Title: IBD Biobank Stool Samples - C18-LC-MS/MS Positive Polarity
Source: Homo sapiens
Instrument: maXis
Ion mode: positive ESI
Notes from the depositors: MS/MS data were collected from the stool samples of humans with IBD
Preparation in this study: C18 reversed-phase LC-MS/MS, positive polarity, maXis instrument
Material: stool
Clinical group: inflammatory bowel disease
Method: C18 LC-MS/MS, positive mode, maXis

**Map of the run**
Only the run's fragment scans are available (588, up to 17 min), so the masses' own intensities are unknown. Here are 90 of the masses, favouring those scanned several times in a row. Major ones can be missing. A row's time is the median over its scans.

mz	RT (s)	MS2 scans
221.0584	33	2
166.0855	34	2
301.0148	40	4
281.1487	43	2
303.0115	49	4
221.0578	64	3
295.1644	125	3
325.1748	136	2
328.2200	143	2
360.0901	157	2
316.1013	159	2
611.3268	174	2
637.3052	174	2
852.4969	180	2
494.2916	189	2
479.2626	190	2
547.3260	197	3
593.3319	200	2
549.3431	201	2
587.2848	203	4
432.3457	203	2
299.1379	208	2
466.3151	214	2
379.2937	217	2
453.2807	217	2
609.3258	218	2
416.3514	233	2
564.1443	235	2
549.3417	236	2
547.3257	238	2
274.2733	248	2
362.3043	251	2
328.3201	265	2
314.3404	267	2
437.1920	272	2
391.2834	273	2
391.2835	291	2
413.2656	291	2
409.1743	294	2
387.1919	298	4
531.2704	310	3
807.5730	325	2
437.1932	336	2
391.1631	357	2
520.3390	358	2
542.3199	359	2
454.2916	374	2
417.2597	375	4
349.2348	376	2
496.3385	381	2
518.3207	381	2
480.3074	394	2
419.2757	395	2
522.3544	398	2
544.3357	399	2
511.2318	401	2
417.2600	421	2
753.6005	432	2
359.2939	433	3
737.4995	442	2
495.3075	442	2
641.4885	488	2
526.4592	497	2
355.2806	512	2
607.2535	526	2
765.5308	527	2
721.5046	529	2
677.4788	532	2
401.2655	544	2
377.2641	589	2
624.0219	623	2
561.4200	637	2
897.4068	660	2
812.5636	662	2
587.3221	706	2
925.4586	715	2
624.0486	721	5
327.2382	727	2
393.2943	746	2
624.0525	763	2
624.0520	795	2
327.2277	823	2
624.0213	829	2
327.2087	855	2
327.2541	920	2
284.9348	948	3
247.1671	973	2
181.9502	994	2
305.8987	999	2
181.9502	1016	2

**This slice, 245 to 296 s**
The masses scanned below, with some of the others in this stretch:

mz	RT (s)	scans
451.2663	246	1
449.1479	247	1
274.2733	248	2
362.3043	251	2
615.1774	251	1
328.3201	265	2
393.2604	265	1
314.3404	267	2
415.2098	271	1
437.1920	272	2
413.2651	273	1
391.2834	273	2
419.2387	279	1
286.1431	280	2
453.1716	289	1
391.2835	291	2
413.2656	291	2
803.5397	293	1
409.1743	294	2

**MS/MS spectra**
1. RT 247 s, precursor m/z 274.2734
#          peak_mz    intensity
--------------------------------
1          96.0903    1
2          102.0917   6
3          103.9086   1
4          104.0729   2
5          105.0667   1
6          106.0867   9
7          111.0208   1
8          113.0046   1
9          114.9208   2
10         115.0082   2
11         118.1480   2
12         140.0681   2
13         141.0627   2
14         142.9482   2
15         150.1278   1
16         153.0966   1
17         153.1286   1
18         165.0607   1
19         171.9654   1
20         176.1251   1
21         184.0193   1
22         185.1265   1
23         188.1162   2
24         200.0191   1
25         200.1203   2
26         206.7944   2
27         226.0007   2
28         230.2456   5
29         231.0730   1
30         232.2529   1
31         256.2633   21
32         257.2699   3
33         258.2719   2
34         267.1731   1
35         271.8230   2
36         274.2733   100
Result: Composition C16H36NO2+; not identified further.
Structure candidates, most likely first:
Palmitic acid, CCCCCCCCCCCCCCCC(=O)O as [M+NH4]+ 0.28
Lauryldiethanolamine, CCCCCCCCCCCCN(CCO)CCO as [M+H]+ 0.09
other 0.63
Peak formulas, by exact mass:
102.0917: C5H12NO+ loss of C11H24O
106.0867: C4H12NO2+ loss of C12H24
256.2633: C16H34NO+ loss of H2O
274.2733: precursor

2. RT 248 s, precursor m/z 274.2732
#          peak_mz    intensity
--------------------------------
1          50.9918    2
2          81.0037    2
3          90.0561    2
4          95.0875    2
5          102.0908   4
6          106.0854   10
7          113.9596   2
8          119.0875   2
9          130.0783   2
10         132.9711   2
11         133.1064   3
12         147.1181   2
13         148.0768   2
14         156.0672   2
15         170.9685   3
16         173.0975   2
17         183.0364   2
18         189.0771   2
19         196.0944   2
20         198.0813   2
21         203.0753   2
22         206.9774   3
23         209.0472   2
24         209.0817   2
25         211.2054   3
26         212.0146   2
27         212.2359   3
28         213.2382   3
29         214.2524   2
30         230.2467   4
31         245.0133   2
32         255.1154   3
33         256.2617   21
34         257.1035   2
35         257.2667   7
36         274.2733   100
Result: Composition C16H36NO2+; not identified further.
Peak formulas, by exact mass:
102.0908: C5H12NO+ loss of C11H24O
106.0854: C4H12NO2+ loss of C12H24
211.2054: C14H27O+
212.2359: C14H30N+ loss of C2H6O2
214.2524: C14H32N+ loss of C2H4O2
230.2467: C14H32NO+ loss of C2H4O
256.2617: C16H34NO+ loss of H2O
274.2733: precursor

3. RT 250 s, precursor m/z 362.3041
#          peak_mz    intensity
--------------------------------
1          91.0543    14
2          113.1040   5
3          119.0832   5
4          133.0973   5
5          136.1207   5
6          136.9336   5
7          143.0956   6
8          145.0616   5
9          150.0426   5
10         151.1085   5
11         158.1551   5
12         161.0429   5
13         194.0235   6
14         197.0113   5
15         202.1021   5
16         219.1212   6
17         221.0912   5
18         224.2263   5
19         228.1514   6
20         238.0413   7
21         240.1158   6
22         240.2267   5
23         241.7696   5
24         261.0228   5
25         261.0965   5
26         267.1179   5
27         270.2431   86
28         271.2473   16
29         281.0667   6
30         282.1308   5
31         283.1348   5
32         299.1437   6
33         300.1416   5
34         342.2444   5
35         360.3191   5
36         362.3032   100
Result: Composition C23H40NO2+; not identified further.

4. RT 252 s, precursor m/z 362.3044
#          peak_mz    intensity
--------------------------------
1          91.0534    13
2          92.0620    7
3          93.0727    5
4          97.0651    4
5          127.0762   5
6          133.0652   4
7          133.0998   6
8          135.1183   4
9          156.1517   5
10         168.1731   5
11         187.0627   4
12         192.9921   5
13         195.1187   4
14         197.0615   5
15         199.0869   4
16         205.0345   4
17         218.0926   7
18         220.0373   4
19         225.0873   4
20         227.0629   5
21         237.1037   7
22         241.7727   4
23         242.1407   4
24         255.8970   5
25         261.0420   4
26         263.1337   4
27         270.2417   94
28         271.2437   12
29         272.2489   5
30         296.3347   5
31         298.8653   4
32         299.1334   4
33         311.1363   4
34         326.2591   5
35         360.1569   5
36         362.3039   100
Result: Composition C23H40NO2+; not identified further.
Peak formulas, by exact mass:
91.0534: C7H7+
97.0651: C6H9O+
133.0652: C9H9O+
133.0998: C10H13+
270.2417: C16H32NO2+ loss of C7H8
362.3039: precursor

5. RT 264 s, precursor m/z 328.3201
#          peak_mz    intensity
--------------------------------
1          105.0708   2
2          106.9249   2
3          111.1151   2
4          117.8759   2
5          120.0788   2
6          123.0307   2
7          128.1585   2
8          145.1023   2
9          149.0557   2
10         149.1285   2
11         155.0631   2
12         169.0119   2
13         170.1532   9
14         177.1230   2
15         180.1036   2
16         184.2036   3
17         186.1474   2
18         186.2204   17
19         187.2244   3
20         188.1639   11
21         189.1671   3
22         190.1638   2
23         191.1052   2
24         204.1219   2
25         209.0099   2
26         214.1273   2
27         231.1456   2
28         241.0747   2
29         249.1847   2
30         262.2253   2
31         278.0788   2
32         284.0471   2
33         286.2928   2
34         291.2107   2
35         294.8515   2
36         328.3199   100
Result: Composition C20H42NO2+; not identified further.

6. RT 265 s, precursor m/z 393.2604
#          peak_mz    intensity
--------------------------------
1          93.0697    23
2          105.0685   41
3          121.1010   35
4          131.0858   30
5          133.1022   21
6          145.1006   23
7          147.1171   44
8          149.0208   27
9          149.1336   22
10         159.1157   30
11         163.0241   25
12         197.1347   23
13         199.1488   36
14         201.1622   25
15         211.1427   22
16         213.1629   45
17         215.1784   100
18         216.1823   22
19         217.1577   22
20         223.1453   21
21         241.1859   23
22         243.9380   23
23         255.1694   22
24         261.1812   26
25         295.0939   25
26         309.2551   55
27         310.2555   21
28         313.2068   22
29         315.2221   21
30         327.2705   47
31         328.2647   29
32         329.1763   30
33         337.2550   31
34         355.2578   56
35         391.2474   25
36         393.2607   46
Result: Tentative composition C21H38NaO5+. This spectrum alone may not be enough to confirm it.

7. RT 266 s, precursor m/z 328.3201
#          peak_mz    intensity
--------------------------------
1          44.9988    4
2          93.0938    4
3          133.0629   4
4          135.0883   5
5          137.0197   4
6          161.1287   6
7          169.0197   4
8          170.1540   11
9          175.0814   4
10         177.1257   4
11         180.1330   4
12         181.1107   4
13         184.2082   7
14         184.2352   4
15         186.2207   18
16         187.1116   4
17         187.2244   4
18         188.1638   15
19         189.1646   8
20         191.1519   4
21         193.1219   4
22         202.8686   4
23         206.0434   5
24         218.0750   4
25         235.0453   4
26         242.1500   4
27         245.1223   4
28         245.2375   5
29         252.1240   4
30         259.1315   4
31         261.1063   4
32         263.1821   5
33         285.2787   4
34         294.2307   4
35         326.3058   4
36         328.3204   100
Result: Composition C20H42NO2+; not identified further.

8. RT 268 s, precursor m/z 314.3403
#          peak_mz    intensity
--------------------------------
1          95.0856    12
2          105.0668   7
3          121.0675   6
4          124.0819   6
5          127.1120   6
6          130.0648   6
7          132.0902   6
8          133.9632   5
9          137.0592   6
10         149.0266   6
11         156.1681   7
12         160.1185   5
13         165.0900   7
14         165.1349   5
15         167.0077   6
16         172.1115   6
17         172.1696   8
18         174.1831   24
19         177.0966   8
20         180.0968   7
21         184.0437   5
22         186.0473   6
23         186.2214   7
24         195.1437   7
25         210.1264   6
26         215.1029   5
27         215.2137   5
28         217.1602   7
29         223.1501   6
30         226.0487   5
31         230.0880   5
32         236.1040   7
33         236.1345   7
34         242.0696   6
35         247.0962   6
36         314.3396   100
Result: Low-mass fragments fit 95.0856 C7H11+.

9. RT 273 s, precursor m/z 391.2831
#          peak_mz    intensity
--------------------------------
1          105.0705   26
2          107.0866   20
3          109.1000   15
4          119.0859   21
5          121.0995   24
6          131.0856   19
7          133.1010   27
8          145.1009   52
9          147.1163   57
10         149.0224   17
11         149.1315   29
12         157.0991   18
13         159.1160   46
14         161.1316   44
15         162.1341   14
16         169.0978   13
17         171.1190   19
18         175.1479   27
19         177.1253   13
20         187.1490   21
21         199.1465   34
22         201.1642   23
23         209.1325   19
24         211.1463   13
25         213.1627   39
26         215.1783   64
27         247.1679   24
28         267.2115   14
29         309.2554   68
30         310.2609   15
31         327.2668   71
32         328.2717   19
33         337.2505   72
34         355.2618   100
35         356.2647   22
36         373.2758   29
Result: [M+H]+ of 12-Ketolithocholic acid (C24H38O4); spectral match. CC(CCC(=O)O)C1CCC2C3CCC4CC(O)CCC4(C)C3CC(=O)C12C. Belongs to Lipids and lipid-like molecules / Steroids and steroid derivatives.
Peak formulas, by exact mass:
109.1000: C8H13+
119.0859: C9H11+
131.0856: C10H11+
133.1010: C10H13+
145.1009: C11H13+
147.1163: C11H15+
149.1315: C11H17+
159.1160: C12H15+
161.1316: C12H17+
175.1479: C13H19+
199.1465: C15H19+ loss of C9H20O4
213.1627: C16H21+ loss of C8H18O4
215.1783: C16H23+ loss of C8H16O4
247.1679: C16H23O2+ loss of C8H16O2
327.2668: C23H35O+ loss of CH2O2 + H2O
337.2505: C24H33O+ loss of 3 H2O
355.2618: C24H35O2+ loss of 2 H2O

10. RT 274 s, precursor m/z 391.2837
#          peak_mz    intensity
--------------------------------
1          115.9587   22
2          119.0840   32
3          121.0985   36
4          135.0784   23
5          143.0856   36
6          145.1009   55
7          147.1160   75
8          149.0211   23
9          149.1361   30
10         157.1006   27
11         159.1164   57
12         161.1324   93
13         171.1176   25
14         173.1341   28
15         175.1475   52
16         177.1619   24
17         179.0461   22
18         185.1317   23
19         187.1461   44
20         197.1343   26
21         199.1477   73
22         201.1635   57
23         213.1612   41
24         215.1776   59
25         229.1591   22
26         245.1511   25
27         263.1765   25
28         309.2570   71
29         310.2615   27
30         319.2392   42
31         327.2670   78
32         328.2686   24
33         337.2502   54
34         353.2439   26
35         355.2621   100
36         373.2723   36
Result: [M+H]+ of C24H38O4. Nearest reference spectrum 12-Ketolithocholic acid, CC(CCC(=O)O)C1CCC2C3CCC4CC(O)CCC4(C)C3CC(=O)C12C; the fit is partial, so an isomer is as likely. Class: Lipids and lipid-like molecules / Steroids and steroid derivatives.
Peak formulas, by exact mass:
145.1009: C11H13+
147.1160: C11H15+
157.1006: C12H13+
159.1164: C12H15+
161.1324: C12H17+
175.1475: C13H19+
185.1317: C14H17+
199.1477: C15H19+ loss of C9H20O4
201.1635: C15H21+ loss of C9H18O4
309.2570: C23H33+
327.2670: C23H35O+ loss of CH2O2 + H2O
355.2621: C24H35O2+ loss of 2 H2O
373.2723: C24H37O3+ loss of H2O

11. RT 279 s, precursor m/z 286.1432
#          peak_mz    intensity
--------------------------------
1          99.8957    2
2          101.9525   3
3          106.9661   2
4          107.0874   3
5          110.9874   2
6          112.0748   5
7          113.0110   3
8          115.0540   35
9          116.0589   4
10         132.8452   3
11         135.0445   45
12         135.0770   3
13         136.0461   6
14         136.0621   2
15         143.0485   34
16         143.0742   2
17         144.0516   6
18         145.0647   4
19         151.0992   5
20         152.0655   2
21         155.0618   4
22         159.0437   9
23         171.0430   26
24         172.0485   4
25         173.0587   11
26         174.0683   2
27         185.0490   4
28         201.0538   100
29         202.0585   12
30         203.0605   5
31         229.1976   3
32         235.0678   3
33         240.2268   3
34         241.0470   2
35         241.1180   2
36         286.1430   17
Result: Composition C17H20NO3+; not identified further. Likely class: Benzodioxoles.
Peak formulas, by exact mass:
112.0748: C6H10NO+ loss of C11H10O2
115.0540: C9H7+ loss of C8H13NO3
135.0445: C8H7O2+ loss of C9H13NO
143.0485: C10H7O+ loss of C7H13NO2
145.0647: C10H9O+ loss of C7H11NO2
159.0437: C10H7O2+ loss of C7H13NO
171.0430: C11H7O2+ loss of C6H13NO
173.0587: C11H9O2+ loss of C6H11NO
201.0538: C12H9O3+ loss of C5H11N
286.1430: precursor

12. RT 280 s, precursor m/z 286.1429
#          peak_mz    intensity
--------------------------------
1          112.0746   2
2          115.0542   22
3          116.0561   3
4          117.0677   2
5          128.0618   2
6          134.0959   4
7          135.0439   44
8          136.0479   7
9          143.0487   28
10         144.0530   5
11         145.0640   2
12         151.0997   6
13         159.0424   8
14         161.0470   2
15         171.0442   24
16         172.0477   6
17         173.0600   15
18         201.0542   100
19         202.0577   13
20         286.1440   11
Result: Composition C17H20NO3+; not identified further. Likely class: Benzodioxoles.
Peak formulas, by exact mass:
115.0542: C9H7+ loss of C8H13NO3
134.0959: C9H12N+ loss of C8H8O3
135.0439: C8H7O2+ loss of C9H13NO
143.0487: C10H7O+ loss of C7H13NO2
171.0442: C11H7O2+ loss of C6H13NO
173.0600: C11H9O2+ loss of C6H11NO
201.0542: C12H9O3+ loss of C5H11N
286.1440: precursor

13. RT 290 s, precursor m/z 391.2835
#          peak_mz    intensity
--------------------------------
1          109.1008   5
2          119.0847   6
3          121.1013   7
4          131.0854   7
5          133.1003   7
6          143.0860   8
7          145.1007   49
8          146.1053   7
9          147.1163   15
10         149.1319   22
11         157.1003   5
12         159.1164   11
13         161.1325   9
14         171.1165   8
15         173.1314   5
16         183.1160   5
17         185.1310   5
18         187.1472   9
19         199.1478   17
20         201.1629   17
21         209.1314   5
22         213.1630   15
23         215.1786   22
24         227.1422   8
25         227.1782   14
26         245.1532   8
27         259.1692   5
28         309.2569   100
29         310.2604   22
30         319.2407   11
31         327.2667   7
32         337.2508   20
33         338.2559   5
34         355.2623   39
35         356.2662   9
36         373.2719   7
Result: Level 2: 12-Ketolithocholic acid | C24H38O4 | [M+H]+ | CC(CCC(=O)O)C1CCC2C3CCC4CC(O)CCC4(C)C3CC(=O)C12C. Belongs to Steroids and steroid derivatives.
Peak formulas, by exact mass:
109.1008: C8H13+
119.0847: C9H11+
121.1013: C9H13+
131.0854: C10H11+
133.1003: C10H13+
145.1007: C11H13+
147.1163: C11H15+
149.1319: C11H17+
157.1003: C12H13+
159.1164: C12H15+
161.1325: C12H17+
171.1165: C13H15+
173.1314: C13H17+
185.1310: C14H17+
187.1472: C14H19+
199.1478: C15H19+ loss of C9H20O4
201.1629: C15H21+ loss of C9H18O4
209.1314: C16H17+
213.1630: C16H21+ loss of C8H18O4
215.1786: C16H23+ loss of C8H16O4
227.1782: C17H23+ loss of C7H16O4
245.1532: C16H21O2+ loss of C8H18O2
259.1692: C17H23O2+ loss of C7H16O2
309.2569: C23H33+
319.2407: C24H31+
327.2667: C23H35O+ loss of CH2O2 + H2O
337.2508: C24H33O+ loss of 3 H2O
355.2623: C24H35O2+ loss of 2 H2O
373.2719: C24H37O3+ loss of H2O

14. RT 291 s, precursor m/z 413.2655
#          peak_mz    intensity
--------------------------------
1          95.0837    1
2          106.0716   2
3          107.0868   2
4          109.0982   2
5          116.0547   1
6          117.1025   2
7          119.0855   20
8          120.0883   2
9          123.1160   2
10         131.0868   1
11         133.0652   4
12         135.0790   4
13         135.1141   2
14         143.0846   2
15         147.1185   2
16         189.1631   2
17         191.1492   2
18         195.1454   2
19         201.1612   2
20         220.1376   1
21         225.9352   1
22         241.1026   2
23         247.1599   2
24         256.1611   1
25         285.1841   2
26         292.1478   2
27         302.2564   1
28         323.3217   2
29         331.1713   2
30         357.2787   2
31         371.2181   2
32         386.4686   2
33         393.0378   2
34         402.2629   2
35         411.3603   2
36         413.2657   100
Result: Appears at about the same time as scan 13, and the two masses fit one molecule, C24H38O4, as [M+H]+ there and [M+Na]+ here. The ion is then C24H38NaO4+.
Peak formulas, by exact mass:
119.0855: C9H11+
123.1160: C9H15+
133.0652: C9H9O+
135.0790: C9H11O+
143.0846: C11H11+
189.1631: C14H21+
285.1841: C19H25O2+
371.2181: C21H32NaO4+ loss of C3H6
413.2657: precursor

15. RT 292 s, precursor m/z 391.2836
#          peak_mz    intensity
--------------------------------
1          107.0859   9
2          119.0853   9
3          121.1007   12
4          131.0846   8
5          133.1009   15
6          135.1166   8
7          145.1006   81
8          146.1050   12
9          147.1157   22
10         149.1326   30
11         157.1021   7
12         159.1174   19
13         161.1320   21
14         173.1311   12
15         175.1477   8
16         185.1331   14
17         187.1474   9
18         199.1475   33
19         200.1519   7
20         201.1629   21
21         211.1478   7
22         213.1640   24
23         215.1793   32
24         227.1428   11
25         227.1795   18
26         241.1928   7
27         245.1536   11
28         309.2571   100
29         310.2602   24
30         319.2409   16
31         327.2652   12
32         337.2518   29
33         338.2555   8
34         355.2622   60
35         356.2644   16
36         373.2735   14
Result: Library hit: 12-Ketolithocholic acid; C24H38O4; [M+H]+; CC(CCC(=O)O)C1CCC2C3CCC4CC(O)CCC4(C)C3CC(=O)C12C. Class: Lipids and lipid-like molecules > Steroids and steroid derivatives.
Peak formulas, by exact mass:
107.0859: C8H11+
119.0853: C9H11+
121.1007: C9H13+
131.0846: C10H11+
133.1009: C10H13+
135.1166: C10H15+
145.1006: C11H13+
147.1157: C11H15+
149.1326: C11H17+
161.1320: C12H17+
173.1311: C13H17+
175.1477: C13H19+
187.1474: C14H19+
199.1475: C15H19+ loss of C9H20O4
201.1629: C15H21+ loss of C9H18O4
215.1793: C16H23+ loss of C8H16O4
227.1795: C17H23+ loss of C7H16O4
245.1536: C16H21O2+ loss of C8H18O2
309.2571: C23H33+
319.2409: C24H31+
337.2518: C24H33O+ loss of 3 H2O
355.2622: C24H35O2+ loss of 2 H2O
373.2735: C24H37O3+ loss of H2O

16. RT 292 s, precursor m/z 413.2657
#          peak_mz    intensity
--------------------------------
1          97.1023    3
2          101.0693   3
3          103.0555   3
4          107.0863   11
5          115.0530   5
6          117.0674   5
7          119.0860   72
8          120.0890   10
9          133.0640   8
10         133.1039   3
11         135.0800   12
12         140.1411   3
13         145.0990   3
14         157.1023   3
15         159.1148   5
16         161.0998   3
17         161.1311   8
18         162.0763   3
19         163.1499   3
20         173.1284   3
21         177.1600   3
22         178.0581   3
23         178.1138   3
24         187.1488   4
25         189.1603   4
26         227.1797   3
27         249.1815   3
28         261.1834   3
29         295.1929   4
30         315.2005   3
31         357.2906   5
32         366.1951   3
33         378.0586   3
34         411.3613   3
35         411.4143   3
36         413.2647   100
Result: Comes out with scan 13, and the two masses fit one molecule, C24H38O4, as [M+H]+ there and [M+Na]+ here. So this ion is probably C24H38NaO4+.
Structure candidates for C24H38O4 [M+Na]+, most likely first:
CC(CCC(=O)O)C1CCC2C3CC(=O)C4CC(O)CCC4(C)C3CCC12C 0.18
7alpha-hydroxy-3-oxo-5beta-cholan-24-oate, CC(CCC(=O)O)C1CCC2C3C(O)CC4CC(=O)CCC4(C)C3CCC12C 0.10
12alpha-hydroxy-3-oxo-5beta-cholan-24-oate, CC(CCC(=O)O)C1CCC2C3CCC4CC(=O)CCC4(C)C3CC(O)C12C 0.10
other 0.62
Peak formulas, by exact mass:
115.0530: C9H7+
119.0860: C9H11+
133.0640: C9H9O+
135.0800: C9H11O+
161.1311: C12H17+
249.1815: C14H26NaO2+ loss of C10H12O2
413.2647: precursor

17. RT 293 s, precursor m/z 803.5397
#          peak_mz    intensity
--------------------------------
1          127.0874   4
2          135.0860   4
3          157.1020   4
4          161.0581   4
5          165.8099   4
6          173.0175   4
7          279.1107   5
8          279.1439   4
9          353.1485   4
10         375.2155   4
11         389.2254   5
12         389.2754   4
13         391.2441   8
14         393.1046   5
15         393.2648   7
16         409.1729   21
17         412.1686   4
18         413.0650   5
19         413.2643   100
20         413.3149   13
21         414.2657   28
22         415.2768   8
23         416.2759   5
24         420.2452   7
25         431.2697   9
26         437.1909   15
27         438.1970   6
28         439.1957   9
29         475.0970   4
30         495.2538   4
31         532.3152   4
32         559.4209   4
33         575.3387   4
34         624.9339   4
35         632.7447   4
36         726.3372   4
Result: Appears at about the same time as scan 13, and the two masses fit one molecule, C24H38O4, as [M+H]+ there and [2M+Na]+ here. The ion is then C48H76NaO8+.
Peak formulas, by exact mass:
389.2254: C30H29+
391.2441: C21H36NaO5+
413.2643: C24H38NaO4+
437.1909: C24H30NaO6+

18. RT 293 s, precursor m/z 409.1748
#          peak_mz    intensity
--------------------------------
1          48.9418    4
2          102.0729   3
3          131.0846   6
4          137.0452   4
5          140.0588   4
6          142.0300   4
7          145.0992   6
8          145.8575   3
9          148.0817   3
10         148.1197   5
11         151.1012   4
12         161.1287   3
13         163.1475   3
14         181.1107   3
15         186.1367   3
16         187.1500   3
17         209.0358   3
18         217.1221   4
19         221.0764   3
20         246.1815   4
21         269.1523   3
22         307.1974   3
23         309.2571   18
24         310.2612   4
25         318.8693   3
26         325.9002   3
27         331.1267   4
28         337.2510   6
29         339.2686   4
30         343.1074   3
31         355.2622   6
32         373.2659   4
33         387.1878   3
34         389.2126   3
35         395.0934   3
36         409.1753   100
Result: Neutral losses: C6H6 to 331.1267. Low-mass fragments fit 163.1475 C12H19+, 137.0452 C5H5N4O+, 131.0846 C10H11+.

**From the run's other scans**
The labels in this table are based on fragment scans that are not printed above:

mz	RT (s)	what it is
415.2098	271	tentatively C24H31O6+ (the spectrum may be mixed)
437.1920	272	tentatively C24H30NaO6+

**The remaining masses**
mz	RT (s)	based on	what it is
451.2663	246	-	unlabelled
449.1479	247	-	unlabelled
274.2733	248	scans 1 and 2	C16H36NO2+
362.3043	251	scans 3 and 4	probably C23H40NO2+
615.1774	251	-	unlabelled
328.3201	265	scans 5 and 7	probably C20H42NO2+
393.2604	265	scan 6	tentatively C21H38NaO5+
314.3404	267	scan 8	unlabelled
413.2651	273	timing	probably [M+Na]+ of the molecule that gives 391.2834 (putatively 12-Ketolithocholic acid)
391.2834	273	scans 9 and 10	putatively 12-Ketolithocholic acid, C24H38O4 [M+H]+
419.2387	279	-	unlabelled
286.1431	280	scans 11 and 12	C17H20NO3+
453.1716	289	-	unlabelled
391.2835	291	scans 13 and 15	putatively 12-Ketolithocholic acid, C24H38O4 [M+H]+
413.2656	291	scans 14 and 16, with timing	probably [M+Na]+ of the molecule that gives 391.2835 (putatively 12-Ketolithocholic acid)
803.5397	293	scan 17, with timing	probably [2M+Na]+ of the molecule that gives 391.2835 (putatively 12-Ketolithocholic acid)
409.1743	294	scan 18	unlabelled

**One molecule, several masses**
- At 273 s, 2 masses probably come from one molecule, putatively 12-Ketolithocholic acid (C24H38O4): 391.2834 [M+H]+ and 413.2651 [M+Na]+.
- At 291 s, 3 masses probably come from one molecule, putatively 12-Ketolithocholic acid (C24H38O4): 391.2835 [M+H]+, 413.2656 [M+Na]+ and 803.5397 [2M+Na]+.